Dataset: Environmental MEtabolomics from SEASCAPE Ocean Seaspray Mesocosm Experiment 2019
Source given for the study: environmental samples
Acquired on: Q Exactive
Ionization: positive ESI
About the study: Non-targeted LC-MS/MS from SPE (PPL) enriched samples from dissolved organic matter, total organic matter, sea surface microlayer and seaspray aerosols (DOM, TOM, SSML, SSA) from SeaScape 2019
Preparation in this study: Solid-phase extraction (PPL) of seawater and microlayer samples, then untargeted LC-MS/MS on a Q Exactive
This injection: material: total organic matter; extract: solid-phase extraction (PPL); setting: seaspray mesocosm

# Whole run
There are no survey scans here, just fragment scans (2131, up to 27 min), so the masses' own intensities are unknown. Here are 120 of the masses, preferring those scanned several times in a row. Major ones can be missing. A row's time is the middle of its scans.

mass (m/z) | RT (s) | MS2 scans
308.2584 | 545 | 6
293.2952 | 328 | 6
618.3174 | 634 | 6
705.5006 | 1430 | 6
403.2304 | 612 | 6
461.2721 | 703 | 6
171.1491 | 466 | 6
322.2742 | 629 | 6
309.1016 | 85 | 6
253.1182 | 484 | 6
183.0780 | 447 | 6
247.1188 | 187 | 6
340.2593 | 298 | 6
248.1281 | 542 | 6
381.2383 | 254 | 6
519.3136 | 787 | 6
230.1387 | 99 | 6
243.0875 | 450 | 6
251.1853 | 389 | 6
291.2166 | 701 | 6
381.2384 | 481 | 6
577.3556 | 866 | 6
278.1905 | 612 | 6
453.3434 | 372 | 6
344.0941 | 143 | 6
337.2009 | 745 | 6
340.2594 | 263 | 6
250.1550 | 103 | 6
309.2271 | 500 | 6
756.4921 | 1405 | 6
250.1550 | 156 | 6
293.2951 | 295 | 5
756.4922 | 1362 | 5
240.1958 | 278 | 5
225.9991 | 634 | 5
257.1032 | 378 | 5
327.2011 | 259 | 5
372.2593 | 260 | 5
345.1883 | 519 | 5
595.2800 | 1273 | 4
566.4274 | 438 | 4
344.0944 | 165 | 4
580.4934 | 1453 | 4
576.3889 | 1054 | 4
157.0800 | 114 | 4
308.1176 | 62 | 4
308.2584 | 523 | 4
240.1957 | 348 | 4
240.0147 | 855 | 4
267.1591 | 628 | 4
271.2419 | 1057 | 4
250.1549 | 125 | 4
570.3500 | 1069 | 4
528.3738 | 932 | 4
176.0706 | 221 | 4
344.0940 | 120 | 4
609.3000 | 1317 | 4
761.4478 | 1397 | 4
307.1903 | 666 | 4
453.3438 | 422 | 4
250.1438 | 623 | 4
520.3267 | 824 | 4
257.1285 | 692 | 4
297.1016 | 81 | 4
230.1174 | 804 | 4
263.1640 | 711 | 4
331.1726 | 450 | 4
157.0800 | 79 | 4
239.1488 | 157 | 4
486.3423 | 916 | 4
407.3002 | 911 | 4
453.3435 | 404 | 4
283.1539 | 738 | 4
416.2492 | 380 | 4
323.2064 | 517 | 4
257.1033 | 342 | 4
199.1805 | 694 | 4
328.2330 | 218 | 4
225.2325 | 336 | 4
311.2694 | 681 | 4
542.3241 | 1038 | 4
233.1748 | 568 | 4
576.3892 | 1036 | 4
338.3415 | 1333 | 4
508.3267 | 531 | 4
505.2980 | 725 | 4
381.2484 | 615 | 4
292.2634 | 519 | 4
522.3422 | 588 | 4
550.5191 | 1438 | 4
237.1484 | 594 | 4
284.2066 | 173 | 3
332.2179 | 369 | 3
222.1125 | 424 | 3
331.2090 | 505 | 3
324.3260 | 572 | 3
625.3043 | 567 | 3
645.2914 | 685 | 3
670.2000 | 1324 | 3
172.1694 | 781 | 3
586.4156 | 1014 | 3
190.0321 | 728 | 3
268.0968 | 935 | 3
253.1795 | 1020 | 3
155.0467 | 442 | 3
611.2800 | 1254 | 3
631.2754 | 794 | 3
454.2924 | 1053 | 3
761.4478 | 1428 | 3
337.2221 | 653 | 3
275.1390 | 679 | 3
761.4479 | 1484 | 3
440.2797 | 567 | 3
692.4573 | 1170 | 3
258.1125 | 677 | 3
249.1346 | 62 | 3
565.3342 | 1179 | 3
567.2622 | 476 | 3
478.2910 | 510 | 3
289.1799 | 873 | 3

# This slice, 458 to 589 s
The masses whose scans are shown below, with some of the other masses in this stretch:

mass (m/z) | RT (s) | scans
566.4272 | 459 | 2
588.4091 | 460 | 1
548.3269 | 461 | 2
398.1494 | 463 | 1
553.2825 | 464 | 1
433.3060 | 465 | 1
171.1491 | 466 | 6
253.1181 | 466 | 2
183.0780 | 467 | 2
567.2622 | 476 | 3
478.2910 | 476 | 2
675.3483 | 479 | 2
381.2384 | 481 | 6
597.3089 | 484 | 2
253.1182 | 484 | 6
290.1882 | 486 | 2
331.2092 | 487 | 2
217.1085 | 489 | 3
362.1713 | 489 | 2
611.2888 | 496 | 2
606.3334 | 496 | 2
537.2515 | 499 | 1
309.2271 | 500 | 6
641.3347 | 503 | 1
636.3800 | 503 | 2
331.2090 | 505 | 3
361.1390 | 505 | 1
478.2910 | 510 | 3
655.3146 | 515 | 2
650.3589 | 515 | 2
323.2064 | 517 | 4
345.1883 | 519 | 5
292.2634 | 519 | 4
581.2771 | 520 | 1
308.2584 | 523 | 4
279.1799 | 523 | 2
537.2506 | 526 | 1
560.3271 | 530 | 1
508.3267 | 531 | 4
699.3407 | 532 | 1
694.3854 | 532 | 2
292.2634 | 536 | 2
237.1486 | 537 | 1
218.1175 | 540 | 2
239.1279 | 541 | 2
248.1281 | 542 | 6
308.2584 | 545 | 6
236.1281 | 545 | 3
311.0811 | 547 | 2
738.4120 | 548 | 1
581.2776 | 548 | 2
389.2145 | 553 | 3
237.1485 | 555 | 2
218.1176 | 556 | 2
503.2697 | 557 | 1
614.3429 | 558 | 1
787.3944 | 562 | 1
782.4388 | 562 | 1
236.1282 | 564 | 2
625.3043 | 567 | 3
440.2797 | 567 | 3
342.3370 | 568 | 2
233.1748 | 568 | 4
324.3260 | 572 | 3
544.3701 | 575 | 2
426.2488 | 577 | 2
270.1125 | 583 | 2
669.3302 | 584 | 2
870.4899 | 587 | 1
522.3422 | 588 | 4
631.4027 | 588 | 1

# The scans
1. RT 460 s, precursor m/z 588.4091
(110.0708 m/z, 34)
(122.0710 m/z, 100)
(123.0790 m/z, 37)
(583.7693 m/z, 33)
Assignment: Tentatively O=C1CCCCCNC(=O)CCCCCNC(=O)CCCCCNC(=O)CCCCCNC(=O)CCCCCN1 (C30H55N5O5, [M+Na]+). This ion alone may not settle the call.
Peak formulas, by exact mass:
  m/z 122.0710 C6H8N3+
  m/z 110.0708 C5H8N3+

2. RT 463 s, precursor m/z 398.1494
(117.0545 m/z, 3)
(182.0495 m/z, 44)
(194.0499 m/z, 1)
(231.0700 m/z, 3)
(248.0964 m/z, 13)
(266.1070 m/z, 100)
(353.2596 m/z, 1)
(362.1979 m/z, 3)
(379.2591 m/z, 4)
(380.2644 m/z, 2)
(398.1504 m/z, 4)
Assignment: [M+H]+ of C16H23N5O5S, probably 2-Methylthioribosyl-trans-zeatin, CSc1nc(NCC=C(C)CO)c2ncn(C3OC(CO)C(O)C3O)c2n1.
Possible structures for C16H23N5O5S [M+H]+ (probability):
  2-Methylthioribosyl-trans-zeatin, CSc1nc(NCC=C(C)CO)c2ncn(C3OC(CO)C(O)C3O)c2n1 (71%)
  none of these (29%)
Peak formulas, by exact mass:
  m/z 398.1504 C16H24N5O5S+ (precursor)
  m/z 266.1070 C11H16N5OS+
  m/z 248.0964 C11H14N5S+
  m/z 182.0495 C6H8N5S+

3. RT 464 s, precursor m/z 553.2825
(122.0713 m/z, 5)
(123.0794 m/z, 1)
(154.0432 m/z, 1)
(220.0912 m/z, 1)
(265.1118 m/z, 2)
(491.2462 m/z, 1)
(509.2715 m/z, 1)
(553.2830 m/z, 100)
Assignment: Best ion formula, uncertain: C23H46NaO13+. This ion alone may not settle the call.

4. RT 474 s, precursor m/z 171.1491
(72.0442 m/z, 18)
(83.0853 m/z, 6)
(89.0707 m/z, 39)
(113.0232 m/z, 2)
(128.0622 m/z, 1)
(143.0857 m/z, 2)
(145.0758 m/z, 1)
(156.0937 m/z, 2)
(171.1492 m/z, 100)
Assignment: Ion C9H19N2O+, likely [M+H]+ of C9H18N2O; structure open.
Possible structures for C9H18N2O [M+H]+ (probability):
  3-Cyclohexyl-1,1-dimethylurea, CN(C)C(=O)NC1CCCCC1 (28%)
  none of these (72%)
Peak formulas, by exact mass:
  m/z 171.1492 C9H19N2O+ (precursor)
  m/z 89.0707 C3H9N2O+ loss of C6H10
  m/z 83.0853 C6H11+ loss of C3H8N2O
  m/z 72.0442 C3H6NO+ loss of C6H13N

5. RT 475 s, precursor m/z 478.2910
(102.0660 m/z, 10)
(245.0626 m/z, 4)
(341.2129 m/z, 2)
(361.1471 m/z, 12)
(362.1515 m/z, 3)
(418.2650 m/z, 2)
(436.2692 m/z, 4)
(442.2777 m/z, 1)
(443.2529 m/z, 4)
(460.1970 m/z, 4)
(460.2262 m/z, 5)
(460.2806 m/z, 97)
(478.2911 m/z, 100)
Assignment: Ion C25H40N3O6+, likely [M+H]+ of C25H39N3O6; structure open.
Peak formulas, by exact mass:
  m/z 478.2911 C25H40N3O6+ (precursor)
  m/z 460.2806 C25H38N3O5+ loss of H2O
  m/z 443.2529 C25H35N2O5+ loss of H2O + NH3
  m/z 102.0660 C3H8N3O+

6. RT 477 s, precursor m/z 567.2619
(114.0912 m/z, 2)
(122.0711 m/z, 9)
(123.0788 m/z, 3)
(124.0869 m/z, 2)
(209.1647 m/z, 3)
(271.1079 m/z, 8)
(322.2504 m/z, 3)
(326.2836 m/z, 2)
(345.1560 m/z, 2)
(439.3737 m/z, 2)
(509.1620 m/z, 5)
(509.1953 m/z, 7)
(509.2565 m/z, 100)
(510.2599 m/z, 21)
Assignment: Tentatively COC(=O)COCCOCCOCCOCCOCCOCCOCCOCCOCCOCC(=O)O (C23H44O14, [M+Na]+). Class: Carboxylic acids and derivatives. This ion alone may not settle the call.
Peak formulas, by exact mass:
  m/z 509.2565 C21H42NaO12+ loss of C2H2O2

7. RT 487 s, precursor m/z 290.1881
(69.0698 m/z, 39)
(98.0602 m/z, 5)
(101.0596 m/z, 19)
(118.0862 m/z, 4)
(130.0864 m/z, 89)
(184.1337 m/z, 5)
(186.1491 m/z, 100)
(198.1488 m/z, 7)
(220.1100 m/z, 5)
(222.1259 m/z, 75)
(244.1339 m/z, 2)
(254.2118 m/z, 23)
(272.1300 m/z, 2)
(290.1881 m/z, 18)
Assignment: Precursor loses HCl to 254.2118, C5H8 to 222.1259. Fragments with one fitting formula: 130.0864 C6H12NO2+, 101.0596 C5H9O2+, 69.0698 C5H9+. Tentative formulas, best first: C14H29NO3P+, score 0.43; C15H29ClNO2+, score 0.08. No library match.

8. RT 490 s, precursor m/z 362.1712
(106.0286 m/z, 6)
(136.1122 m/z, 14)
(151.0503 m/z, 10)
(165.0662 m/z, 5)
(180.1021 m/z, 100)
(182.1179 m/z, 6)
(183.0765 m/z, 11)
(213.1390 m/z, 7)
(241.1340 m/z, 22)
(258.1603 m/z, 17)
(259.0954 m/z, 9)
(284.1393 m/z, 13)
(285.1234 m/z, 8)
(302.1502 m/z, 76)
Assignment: Best ion formula, uncertain: C18H24N3O5+.
Peak formulas, by exact mass:
  m/z 302.1502 C16H20N3O3+ loss of C2H4O2
  m/z 285.1234 C16H17N2O3+ loss of C2H7NO2
  m/z 284.1393 C16H18N3O2+ loss of C2H6O3
  m/z 258.1603 C15H20N3O+
  m/z 241.1340 C15H17N2O+
  m/z 213.1390 C14H17N2+
  m/z 183.0765 C8H11N2O3+
  m/z 182.1179 C10H16NO2+
  m/z 180.1021 C10H14NO2+
  m/z 165.0662 C8H9N2O2+
  m/z 151.0503 C7H7N2O2+
  m/z 136.1122 C9H14N+
  m/z 106.0286 C6H4NO+

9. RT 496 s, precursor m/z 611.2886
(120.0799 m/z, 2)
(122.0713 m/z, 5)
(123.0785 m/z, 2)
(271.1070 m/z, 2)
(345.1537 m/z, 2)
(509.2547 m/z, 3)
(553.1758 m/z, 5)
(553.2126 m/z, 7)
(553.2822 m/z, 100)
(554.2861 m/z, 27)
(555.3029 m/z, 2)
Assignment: Tentatively COC(=O)COCCOCCOCCOCCOCCOCCOCCOCCOCCOCCOCC(=O)O (C25H48O15, [M+Na]+). Class: Carboxylic acids and derivatives. This ion alone may not settle the call.
Peak formulas, by exact mass:
  m/z 553.2822 C23H46NaO13+ loss of C2H2O2

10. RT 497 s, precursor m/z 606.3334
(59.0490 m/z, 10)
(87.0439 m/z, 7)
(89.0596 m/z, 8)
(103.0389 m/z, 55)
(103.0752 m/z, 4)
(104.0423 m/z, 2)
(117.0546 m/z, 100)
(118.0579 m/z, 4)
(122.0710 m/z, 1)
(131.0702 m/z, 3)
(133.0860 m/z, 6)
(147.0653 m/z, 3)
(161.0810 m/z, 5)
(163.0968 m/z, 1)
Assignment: Comes out with scan 9, and the two masses fit one molecule, C25H48O15, as [M+Na]+ there and [M+NH4]+ here. [M+NH4]+ of C25H48O15, probably COC(=O)COCCOCCOCCOCCOCCOCCOCCOCCOCCOCCOCC(=O)O. Class: Carboxylic acids and derivatives.
Possible structures for C25H48O15 [M+NH4]+ (probability):
  COC(=O)COCCOCCOCCOCCOCCOCCOCCOCCOCCOCCOCC(=O)O (71%)
  none of these (29%)
Peak formulas, by exact mass:
  m/z 161.0810 C7H13O4+
  m/z 133.0860 C6H13O3+
  m/z 117.0546 C5H9O3+
  m/z 103.0389 C4H7O3+
  m/z 89.0596 C4H9O2+
  m/z 87.0439 C4H7O2+
  m/z 59.0490 C3H7O+

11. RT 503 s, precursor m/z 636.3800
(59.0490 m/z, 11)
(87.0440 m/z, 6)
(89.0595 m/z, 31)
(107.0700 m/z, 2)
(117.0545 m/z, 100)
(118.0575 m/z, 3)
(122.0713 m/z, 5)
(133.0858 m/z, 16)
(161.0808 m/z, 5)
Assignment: [M+NH4]+ of C27H54O15, probably COC(=O)COCCOCCOCCOCCOCCOCCOCCOCCOCCOCCOCCOCCO. Class: Carboxylic acids and derivatives.
Possible structures for C27H54O15 [M+NH4]+ (probability):
  COC(=O)COCCOCCOCCOCCOCCOCCOCCOCCOCCOCCOCCOCCO (74%)
  O=C(O)CCOCCOCCOCCOCCOCCOCCOCCOCCOCCOCCOCCOCCO (6%)
  none of these (20%)
Peak formulas, by exact mass:
  m/z 161.0808 C7H13O4+
  m/z 133.0858 C6H13O3+
  m/z 117.0545 C5H9O3+
  m/z 89.0595 C4H9O2+
  m/z 87.0440 C4H7O2+
  m/z 59.0490 C3H7O+

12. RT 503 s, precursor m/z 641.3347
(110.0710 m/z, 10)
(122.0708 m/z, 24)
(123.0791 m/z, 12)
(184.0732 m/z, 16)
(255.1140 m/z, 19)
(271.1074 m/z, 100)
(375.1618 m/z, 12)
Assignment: Comes out with scan 11, and the two masses fit one molecule, C27H54O15, as [M+NH4]+ there and [M+Na]+ here. So this ion is probably C27H54NaO15+.

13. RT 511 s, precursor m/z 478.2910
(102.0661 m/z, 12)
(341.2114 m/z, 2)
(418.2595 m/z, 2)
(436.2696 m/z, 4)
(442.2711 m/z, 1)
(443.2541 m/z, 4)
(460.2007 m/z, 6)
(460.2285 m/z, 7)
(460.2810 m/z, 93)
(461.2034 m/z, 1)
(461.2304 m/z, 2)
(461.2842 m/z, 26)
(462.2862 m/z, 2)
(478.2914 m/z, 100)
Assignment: Ion C25H40N3O6+, likely [M+H]+ of C25H39N3O6; structure open.
Peak formulas, by exact mass:
  m/z 478.2914 C25H40N3O6+ (precursor)
  m/z 460.2810 C25H38N3O5+ loss of H2O
  m/z 443.2541 C25H35N2O5+ loss of H2O + NH3
  m/z 436.2696 C24H38NO6+ loss of CH2N2
  m/z 102.0661 C3H8N3O+

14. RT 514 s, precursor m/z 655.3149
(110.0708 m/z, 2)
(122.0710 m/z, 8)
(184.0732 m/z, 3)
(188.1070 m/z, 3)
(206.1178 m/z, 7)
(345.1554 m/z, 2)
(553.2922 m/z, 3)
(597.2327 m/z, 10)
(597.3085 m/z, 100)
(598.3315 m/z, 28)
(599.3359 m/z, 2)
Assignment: Tentatively COC(=O)COCCOCCOCCOCCOCCOCCOCCOCCOCCOCCOCCOCC(=O)O (C27H52O16, [M+Na]+). Class: Carboxylic acids and derivatives. This ion alone may not settle the call.
Peak formulas, by exact mass:
  m/z 597.3085 C25H50NaO14+ loss of C2H2O2

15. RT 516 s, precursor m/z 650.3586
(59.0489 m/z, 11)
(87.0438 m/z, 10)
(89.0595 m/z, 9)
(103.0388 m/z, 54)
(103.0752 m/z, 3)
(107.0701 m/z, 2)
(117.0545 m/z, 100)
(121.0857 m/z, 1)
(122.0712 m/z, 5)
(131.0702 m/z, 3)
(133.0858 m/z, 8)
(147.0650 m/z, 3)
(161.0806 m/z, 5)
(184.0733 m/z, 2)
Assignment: Comes out with scan 14, and together they fit one molecule, C27H52O16, as [M+Na]+ there and [M+NH4]+ here. [M+NH4]+ of C27H52O16, probably COC(=O)COCCOCCOCCOCCOCCOCCOCCOCCOCCOCCOCCOCC(=O)O. Class: Carboxylic acids and derivatives.
Possible structures for C27H52O16 [M+NH4]+ (probability):
  COC(=O)COCCOCCOCCOCCOCCOCCOCCOCCOCCOCCOCCOCC(=O)O (71%)
  none of these (29%)
Peak formulas, by exact mass:
  m/z 161.0806 C7H13O4+
  m/z 133.0858 C6H13O3+
  m/z 117.0545 C5H9O3+
  m/z 103.0388 C4H7O3+
  m/z 89.0595 C4H9O2+
  m/z 87.0438 C4H7O2+
  m/z 59.0489 C3H7O+

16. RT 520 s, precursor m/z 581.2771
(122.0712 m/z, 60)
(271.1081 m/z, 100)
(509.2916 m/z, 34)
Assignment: Best ion formula, uncertain: C24H46NaO14+. This ion alone may not settle the call.

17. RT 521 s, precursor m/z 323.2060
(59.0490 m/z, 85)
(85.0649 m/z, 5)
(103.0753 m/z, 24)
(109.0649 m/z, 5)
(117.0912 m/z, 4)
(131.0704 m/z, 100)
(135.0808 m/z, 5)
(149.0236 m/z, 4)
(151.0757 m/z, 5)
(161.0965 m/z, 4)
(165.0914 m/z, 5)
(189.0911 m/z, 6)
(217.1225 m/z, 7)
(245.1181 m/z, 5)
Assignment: Ion C15H31O7+, likely [M+H]+ of C15H30O7; structure open.
Peak formulas, by exact mass:
  m/z 165.0914 C10H13O2+
  m/z 161.0965 C11H13O+
  m/z 151.0757 C9H11O2+
  m/z 135.0808 C9H11O+
  m/z 131.0704 C6H11O3+
  m/z 117.0912 C6H13O2+
  m/z 109.0649 C7H9O+
  m/z 103.0753 C5H11O2+
  m/z 85.0649 C5H9O+
  m/z 59.0490 C3H7O+

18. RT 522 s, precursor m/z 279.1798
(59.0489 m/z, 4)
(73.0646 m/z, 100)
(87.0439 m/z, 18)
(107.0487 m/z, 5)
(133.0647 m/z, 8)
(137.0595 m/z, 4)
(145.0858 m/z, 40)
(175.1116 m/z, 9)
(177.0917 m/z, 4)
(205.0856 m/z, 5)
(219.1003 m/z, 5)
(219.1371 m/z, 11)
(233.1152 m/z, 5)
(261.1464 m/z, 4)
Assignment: Ion C13H27O6+, likely [M+H]+ of C13H26O6; structure open.
Peak formulas, by exact mass:
  m/z 175.1116 C12H15O+
  m/z 145.0858 C7H13O3+
  m/z 137.0595 C8H9O2+
  m/z 133.0647 C9H9O+
  m/z 107.0487 C7H7O+
  m/z 87.0439 C4H7O2+
  m/z 73.0646 C4H9O+
  m/z 59.0489 C3H7O+

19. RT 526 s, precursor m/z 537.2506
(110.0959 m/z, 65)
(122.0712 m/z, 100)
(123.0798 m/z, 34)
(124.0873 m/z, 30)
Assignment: Best ion formula, uncertain: C22H42NaO13+. This ion alone may not settle the call.

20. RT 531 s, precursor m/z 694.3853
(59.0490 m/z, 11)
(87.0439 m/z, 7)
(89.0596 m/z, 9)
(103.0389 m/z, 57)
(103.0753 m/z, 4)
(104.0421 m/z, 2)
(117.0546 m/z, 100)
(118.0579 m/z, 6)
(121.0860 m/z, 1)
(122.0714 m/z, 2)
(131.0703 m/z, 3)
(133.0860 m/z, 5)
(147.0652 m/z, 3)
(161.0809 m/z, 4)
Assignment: Tentatively COC(=O)COCCOCCOCCOCCOCCOCCOCCOCCOCCOCCOCCOCCOCC(=O)O (C29H56O17, [M+NH4]+). Class: Carboxylic acids and derivatives.
Possible structures for C29H56O17 [M+NH4]+ (probability):
  COC(=O)COCCOCCOCCOCCOCCOCCOCCOCCOCCOCCOCCOCCOCC(=O)O (61%)
  none of these (39%)
Peak formulas, by exact mass:
  m/z 161.0809 C7H13O4+
  m/z 133.0860 C6H13O3+
  m/z 117.0546 C5H9O3+
  m/z 103.0389 C4H7O3+
  m/z 89.0596 C4H9O2+
  m/z 87.0439 C4H7O2+
  m/z 59.0490 C3H7O+

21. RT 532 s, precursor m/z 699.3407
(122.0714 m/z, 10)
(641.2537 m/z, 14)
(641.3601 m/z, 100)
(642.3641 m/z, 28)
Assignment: Appears at about the same time as scan 20, and the two masses fit one molecule, C29H56O17, as [M+NH4]+ there and [M+Na]+ here. The ion is then C29H56NaO17+.

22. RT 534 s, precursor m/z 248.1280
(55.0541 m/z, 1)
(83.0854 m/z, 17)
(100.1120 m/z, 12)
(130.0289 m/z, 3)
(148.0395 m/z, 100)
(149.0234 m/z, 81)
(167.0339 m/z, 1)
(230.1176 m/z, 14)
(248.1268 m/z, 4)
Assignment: [M+H]+ of C14H17NO3, probably 2-(cyclohexylcarbamoyl)benzoic acid, O=C(O)c1ccccc1C(=O)NC1CCCCC1. Class: Benzene and substituted derivatives.
Possible structures for C14H17NO3 [M+H]+ (probability):
  2-(cyclohexylcarbamoyl)benzoic acid, O=C(O)c1ccccc1C(=O)NC1CCCCC1 (76%)
  none of these (24%)
Peak formulas, by exact mass:
  m/z 248.1268 C14H18NO3+ (precursor)
  m/z 230.1176 C14H16NO2+ loss of H2O
  m/z 149.0234 C8H5O3+ loss of C6H13N
  m/z 148.0395 C8H6NO2+
  m/z 100.1120 C6H14N+
  m/z 83.0854 C6H11+

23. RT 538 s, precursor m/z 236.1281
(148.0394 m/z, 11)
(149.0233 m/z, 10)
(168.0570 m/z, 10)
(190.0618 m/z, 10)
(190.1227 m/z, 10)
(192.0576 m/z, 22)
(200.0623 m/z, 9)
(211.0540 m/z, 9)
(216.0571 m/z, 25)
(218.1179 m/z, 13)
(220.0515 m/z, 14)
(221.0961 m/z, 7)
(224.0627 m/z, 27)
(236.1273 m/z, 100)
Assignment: Ion formula C13H18NO3+; adduct and structure open. This scan alone may not settle the call.

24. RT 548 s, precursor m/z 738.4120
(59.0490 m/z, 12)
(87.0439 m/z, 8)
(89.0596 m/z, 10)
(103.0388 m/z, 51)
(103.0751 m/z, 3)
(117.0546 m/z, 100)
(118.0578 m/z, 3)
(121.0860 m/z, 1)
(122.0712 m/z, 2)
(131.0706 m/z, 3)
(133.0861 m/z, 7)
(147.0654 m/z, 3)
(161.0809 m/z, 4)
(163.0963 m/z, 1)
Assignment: Tentatively COC(=O)COCCOCCOCCOCCOCCOCCOCCOCCOCCOCCOCCOCCOCCOCC(=O)O (C31H60O18, [M+NH4]+). Class: Carboxylic acids and derivatives.
Possible structures for C31H60O18 [M+NH4]+ (probability):
  COC(=O)COCCOCCOCCOCCOCCOCCOCCOCCOCCOCCOCCOCCOCCOCC(=O)O (54%)
  none of these (46%)
Peak formulas, by exact mass:
  m/z 161.0809 C7H13O4+
  m/z 133.0861 C6H13O3+
  m/z 117.0546 C5H9O3+
  m/z 103.0388 C4H7O3+
  m/z 89.0596 C4H9O2+
  m/z 87.0439 C4H7O2+
  m/z 59.0490 C3H7O+

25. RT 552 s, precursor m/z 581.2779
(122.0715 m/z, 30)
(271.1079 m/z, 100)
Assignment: Ion formula C24H46NaO14+; adduct and structure open. This ion alone may not settle the call.

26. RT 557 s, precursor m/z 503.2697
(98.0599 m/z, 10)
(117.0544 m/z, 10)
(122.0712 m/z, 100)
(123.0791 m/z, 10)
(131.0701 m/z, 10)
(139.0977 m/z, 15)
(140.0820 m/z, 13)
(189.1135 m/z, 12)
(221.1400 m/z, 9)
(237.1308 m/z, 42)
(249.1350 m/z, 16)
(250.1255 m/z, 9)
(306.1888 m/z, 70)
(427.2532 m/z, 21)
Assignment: Fragments with one fitting formula: 140.0820 C6H10N3O+, 139.0977 C6H11N4+, 131.0701 C6H11O3+, 122.0712 C6H8N3+, 117.0544 C5H9O3+, 98.0599 C5H8NO+. No formula scored well. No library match.

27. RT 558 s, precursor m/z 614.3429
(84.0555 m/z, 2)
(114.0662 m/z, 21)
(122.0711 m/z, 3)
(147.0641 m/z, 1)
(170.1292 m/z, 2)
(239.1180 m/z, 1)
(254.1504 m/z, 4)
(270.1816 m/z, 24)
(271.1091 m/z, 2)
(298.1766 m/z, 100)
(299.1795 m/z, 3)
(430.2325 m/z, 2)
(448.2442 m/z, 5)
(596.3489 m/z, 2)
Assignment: Fragments with one fitting formula: 114.0662 C4H8N3O+. Tentative formulas, best first: C33H48N3O8+, score 0.30. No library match.

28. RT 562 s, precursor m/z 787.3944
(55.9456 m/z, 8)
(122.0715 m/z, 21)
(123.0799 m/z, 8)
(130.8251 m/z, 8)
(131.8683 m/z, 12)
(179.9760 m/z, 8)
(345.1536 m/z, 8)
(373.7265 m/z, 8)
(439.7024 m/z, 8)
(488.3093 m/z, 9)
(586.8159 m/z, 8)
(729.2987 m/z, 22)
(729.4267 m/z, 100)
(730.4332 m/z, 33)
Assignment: Ion formula C33H64NaO19+; adduct and structure open. This ion alone may not settle the call.

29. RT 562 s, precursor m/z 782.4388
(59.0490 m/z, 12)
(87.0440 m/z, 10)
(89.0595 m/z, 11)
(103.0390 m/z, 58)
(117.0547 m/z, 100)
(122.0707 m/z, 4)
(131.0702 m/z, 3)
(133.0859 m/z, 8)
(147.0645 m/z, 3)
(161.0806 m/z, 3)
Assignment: Tentatively COC(=O)COCCOCCOCCOCCOCCOCCOCCOCCOCCOCCOCCOCCOCCOCCOCC(=O)O (C33H64O19, [M+NH4]+). Class: Carboxylic acids and derivatives.
Possible structures for C33H64O19 [M+NH4]+ (probability):
  COC(=O)COCCOCCOCCOCCOCCOCCOCCOCCOCCOCCOCCOCCOCCOCCOCC(=O)O (66%)
  none of these (34%)
Peak formulas, by exact mass:
  m/z 133.0859 C6H13O3+
  m/z 117.0547 C5H9O3+
  m/z 103.0390 C4H7O3+
  m/z 89.0595 C4H9O2+
  m/z 87.0440 C4H7O2+
  m/z 59.0490 C3H7O+

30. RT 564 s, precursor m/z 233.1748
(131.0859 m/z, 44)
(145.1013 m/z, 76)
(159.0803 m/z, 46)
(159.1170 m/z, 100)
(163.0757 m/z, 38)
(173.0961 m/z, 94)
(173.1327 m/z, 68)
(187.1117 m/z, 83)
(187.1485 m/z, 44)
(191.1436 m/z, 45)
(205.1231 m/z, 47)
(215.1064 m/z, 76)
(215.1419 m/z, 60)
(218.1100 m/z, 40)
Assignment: No formula scored well. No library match.

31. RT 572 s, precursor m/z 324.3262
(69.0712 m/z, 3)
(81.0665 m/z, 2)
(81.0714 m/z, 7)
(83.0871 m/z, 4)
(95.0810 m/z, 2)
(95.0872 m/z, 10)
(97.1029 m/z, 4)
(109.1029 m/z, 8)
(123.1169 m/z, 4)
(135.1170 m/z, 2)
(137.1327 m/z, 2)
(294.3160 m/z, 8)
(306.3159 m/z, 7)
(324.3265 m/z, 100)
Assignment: Ion formula C21H42NO+; adduct and structure open. This ion alone may not settle the call.

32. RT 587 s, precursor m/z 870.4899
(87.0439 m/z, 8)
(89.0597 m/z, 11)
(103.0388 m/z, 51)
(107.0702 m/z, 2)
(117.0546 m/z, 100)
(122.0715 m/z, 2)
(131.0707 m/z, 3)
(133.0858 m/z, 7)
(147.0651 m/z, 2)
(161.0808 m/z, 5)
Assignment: Fragments with one fitting formula: 133.0858 C6H13O3+, 117.0546 C5H9O3+, 103.0388 C4H7O3+, 89.0597 C4H9O2+, 87.0439 C4H7O2+. No formula scored well. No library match.

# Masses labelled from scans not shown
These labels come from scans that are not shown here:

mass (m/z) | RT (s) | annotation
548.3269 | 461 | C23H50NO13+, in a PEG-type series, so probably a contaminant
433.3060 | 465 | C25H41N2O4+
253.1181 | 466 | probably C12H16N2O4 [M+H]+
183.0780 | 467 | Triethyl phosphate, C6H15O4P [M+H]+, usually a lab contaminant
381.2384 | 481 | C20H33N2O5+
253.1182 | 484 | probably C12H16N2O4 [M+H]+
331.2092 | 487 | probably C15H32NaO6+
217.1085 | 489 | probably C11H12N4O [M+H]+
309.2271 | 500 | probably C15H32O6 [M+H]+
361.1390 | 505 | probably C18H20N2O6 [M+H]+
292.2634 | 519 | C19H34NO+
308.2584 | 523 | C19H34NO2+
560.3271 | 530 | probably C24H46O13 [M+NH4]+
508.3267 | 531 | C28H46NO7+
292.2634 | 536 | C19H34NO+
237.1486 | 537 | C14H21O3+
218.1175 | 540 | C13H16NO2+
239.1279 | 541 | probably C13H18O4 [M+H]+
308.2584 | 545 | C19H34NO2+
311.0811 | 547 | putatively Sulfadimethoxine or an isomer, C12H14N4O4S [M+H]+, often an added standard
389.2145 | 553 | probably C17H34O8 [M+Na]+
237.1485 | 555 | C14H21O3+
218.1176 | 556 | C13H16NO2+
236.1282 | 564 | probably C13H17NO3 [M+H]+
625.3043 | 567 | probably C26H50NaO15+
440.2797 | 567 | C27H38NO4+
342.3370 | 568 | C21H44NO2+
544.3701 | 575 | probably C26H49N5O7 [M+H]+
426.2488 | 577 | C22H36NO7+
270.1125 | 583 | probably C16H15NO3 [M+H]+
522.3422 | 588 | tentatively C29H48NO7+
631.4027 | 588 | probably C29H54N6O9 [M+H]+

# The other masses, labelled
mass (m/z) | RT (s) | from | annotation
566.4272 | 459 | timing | probably [M+H]+ of the molecule that gives 588.4091 (C30H55N5O5), usually a lab contaminant
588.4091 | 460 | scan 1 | tentatively O=C1CCCCCNC(=O)CCCCCNC(=O)CCCCCNC(=O)CCCCCNC(=O)CCCCCN1, C30H55N5O5 [M+Na]+, usually a lab contaminant
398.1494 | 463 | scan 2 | likely 2-Methylthioribosyl-trans-zeatin, C16H23N5O5S [M+H]+
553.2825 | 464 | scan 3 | tentatively C23H46NaO13+, in a PEG-type series, so probably a contaminant
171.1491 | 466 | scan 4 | probably C9H18N2O [M+H]+
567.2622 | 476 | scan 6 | tentatively COC(=O)COCCOCCOCCOCCOCCOCCOCCOCCOCCOCC(=O)O, C23H44O14 [M+Na]+, usually a lab contaminant
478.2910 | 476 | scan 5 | probably C25H39N3O6 [M+H]+
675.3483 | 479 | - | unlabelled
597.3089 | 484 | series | probably a PEG-type polymer or detergent, one of a series 44.026 Da apart in neutral mass
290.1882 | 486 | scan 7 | unlabelled
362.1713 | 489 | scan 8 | tentatively C18H24N3O5+
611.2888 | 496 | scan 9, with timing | probably [M+Na]+ of the molecule that gives 606.3334 (C25H48O15), usually a lab contaminant
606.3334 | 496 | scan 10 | likely COC(=O)COCCOCCOCCOCCOCCOCCOCCOCCOCCOCCOCC(=O)O, C25H48O15 [M+NH4]+, usually a lab contaminant
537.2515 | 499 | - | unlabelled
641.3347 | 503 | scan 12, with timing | probably [M+Na]+ of the molecule that gives 636.3800 (C27H54O15), usually a lab contaminant
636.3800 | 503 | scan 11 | likely COC(=O)COCCOCCOCCOCCOCCOCCOCCOCCOCCOCCOCCOCCO, C27H54O15 [M+NH4]+, usually a lab contaminant
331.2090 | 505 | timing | probably [M+Na]+ of the molecule that gives 309.2271 (C15H32O6)
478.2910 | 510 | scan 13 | probably C25H39N3O6 [M+H]+
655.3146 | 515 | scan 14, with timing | probably [M+Na]+ of the molecule that gives 650.3589 (C27H52O16), usually a lab contaminant
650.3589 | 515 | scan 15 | likely COC(=O)COCCOCCOCCOCCOCCOCCOCCOCCOCCOCCOCCOCC(=O)O, C27H52O16 [M+NH4]+, usually a lab contaminant
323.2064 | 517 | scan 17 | probably C15H30O7 [M+H]+
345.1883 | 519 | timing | probably [M+Na]+ of the molecule that gives 323.2064 (C15H30O7)
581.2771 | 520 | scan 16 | tentatively C24H46NaO14+
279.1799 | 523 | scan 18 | probably C13H26O6 [M+H]+
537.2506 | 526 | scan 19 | tentatively C22H42NaO13+
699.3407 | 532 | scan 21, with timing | probably [M+Na]+ of the molecule that gives 694.3854 (C29H56O17), usually a lab contaminant
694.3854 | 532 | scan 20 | tentatively COC(=O)COCCOCCOCCOCCOCCOCCOCCOCCOCCOCCOCCOCCOCC(=O)O, C29H56O17 [M+NH4]+, usually a lab contaminant
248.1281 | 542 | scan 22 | likely 2-(cyclohexylcarbamoyl)benzoic acid, C14H17NO3 [M+H]+
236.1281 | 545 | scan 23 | probably C13H18NO3+
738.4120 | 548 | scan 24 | tentatively COC(=O)COCCOCCOCCOCCOCCOCCOCCOCCOCCOCCOCCOCCOCCOCC(=O)O, C31H60O18 [M+NH4]+, usually a lab contaminant
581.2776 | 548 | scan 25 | probably C24H46NaO14+
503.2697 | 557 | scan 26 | unlabelled
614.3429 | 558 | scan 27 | unlabelled
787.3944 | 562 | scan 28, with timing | probably [M+Na]+ of the molecule that gives 782.4388 (C33H64O19), usually a lab contaminant
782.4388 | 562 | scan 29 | tentatively COC(=O)COCCOCCOCCOCCOCCOCCOCCOCCOCCOCCOCCOCCOCCOCCOCC(=O)O, C33H64O19 [M+NH4]+, usually a lab contaminant
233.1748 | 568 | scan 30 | unlabelled
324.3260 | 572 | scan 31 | probably C21H42NO+
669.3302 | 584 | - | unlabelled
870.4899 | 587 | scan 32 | unlabelled

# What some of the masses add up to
- At 460 s, 2 masses probably come from one molecule, tentatively O=C1CCCCCNC(=O)CCCCCNC(=O)CCCCCNC(=O)CCCCCNC(=O)CCCCCN1 (C30H55N5O5), usually a lab contaminant: 588.4091 [M+Na]+ and 566.4272 [M+H]+.
- At 496 s, 2 masses probably come from one molecule, likely COC(=O)COCCOCCOCCOCCOCCOCCOCCOCCOCCOCCOCC(=O)O (C25H48O15), usually a lab contaminant: 606.3334 [M+NH4]+ and 611.2888 [M+Na]+.
- At 500 s, 2 masses probably come from one molecule, C15H32O6: 309.2271 [M+H]+ and 331.2090 [M+Na]+.
- At 503 s, 2 masses probably come from one molecule, likely COC(=O)COCCOCCOCCOCCOCCOCCOCCOCCOCCOCCOCCOCCO (C27H54O15), usually a lab contaminant: 636.3800 [M+NH4]+ and 641.3347 [M+Na]+.
- At 515 s, 2 masses probably come from one molecule, likely COC(=O)COCCOCCOCCOCCOCCOCCOCCOCCOCCOCCOCCOCC(=O)O (C27H52O16), usually a lab contaminant: 650.3589 [M+NH4]+ and 655.3146 [M+Na]+.
- At 517 s, 2 masses probably come from one molecule, C15H30O7: 323.2064 [M+H]+ and 345.1883 [M+Na]+.
- At 532 s, 2 masses probably come from one molecule, tentatively COC(=O)COCCOCCOCCOCCOCCOCCOCCOCCOCCOCCOCCOCCOCC(=O)O (C29H56O17), usually a lab contaminant: 694.3854 [M+NH4]+ and 699.3407 [M+Na]+.
- At 562 s, 2 masses probably come from one molecule, tentatively COC(=O)COCCOCCOCCOCCOCCOCCOCCOCCOCCOCCOCCOCCOCCOCCOCC(=O)O (C33H64O19), usually a lab contaminant: 782.4388 [M+NH4]+ and 787.3944 [M+Na]+.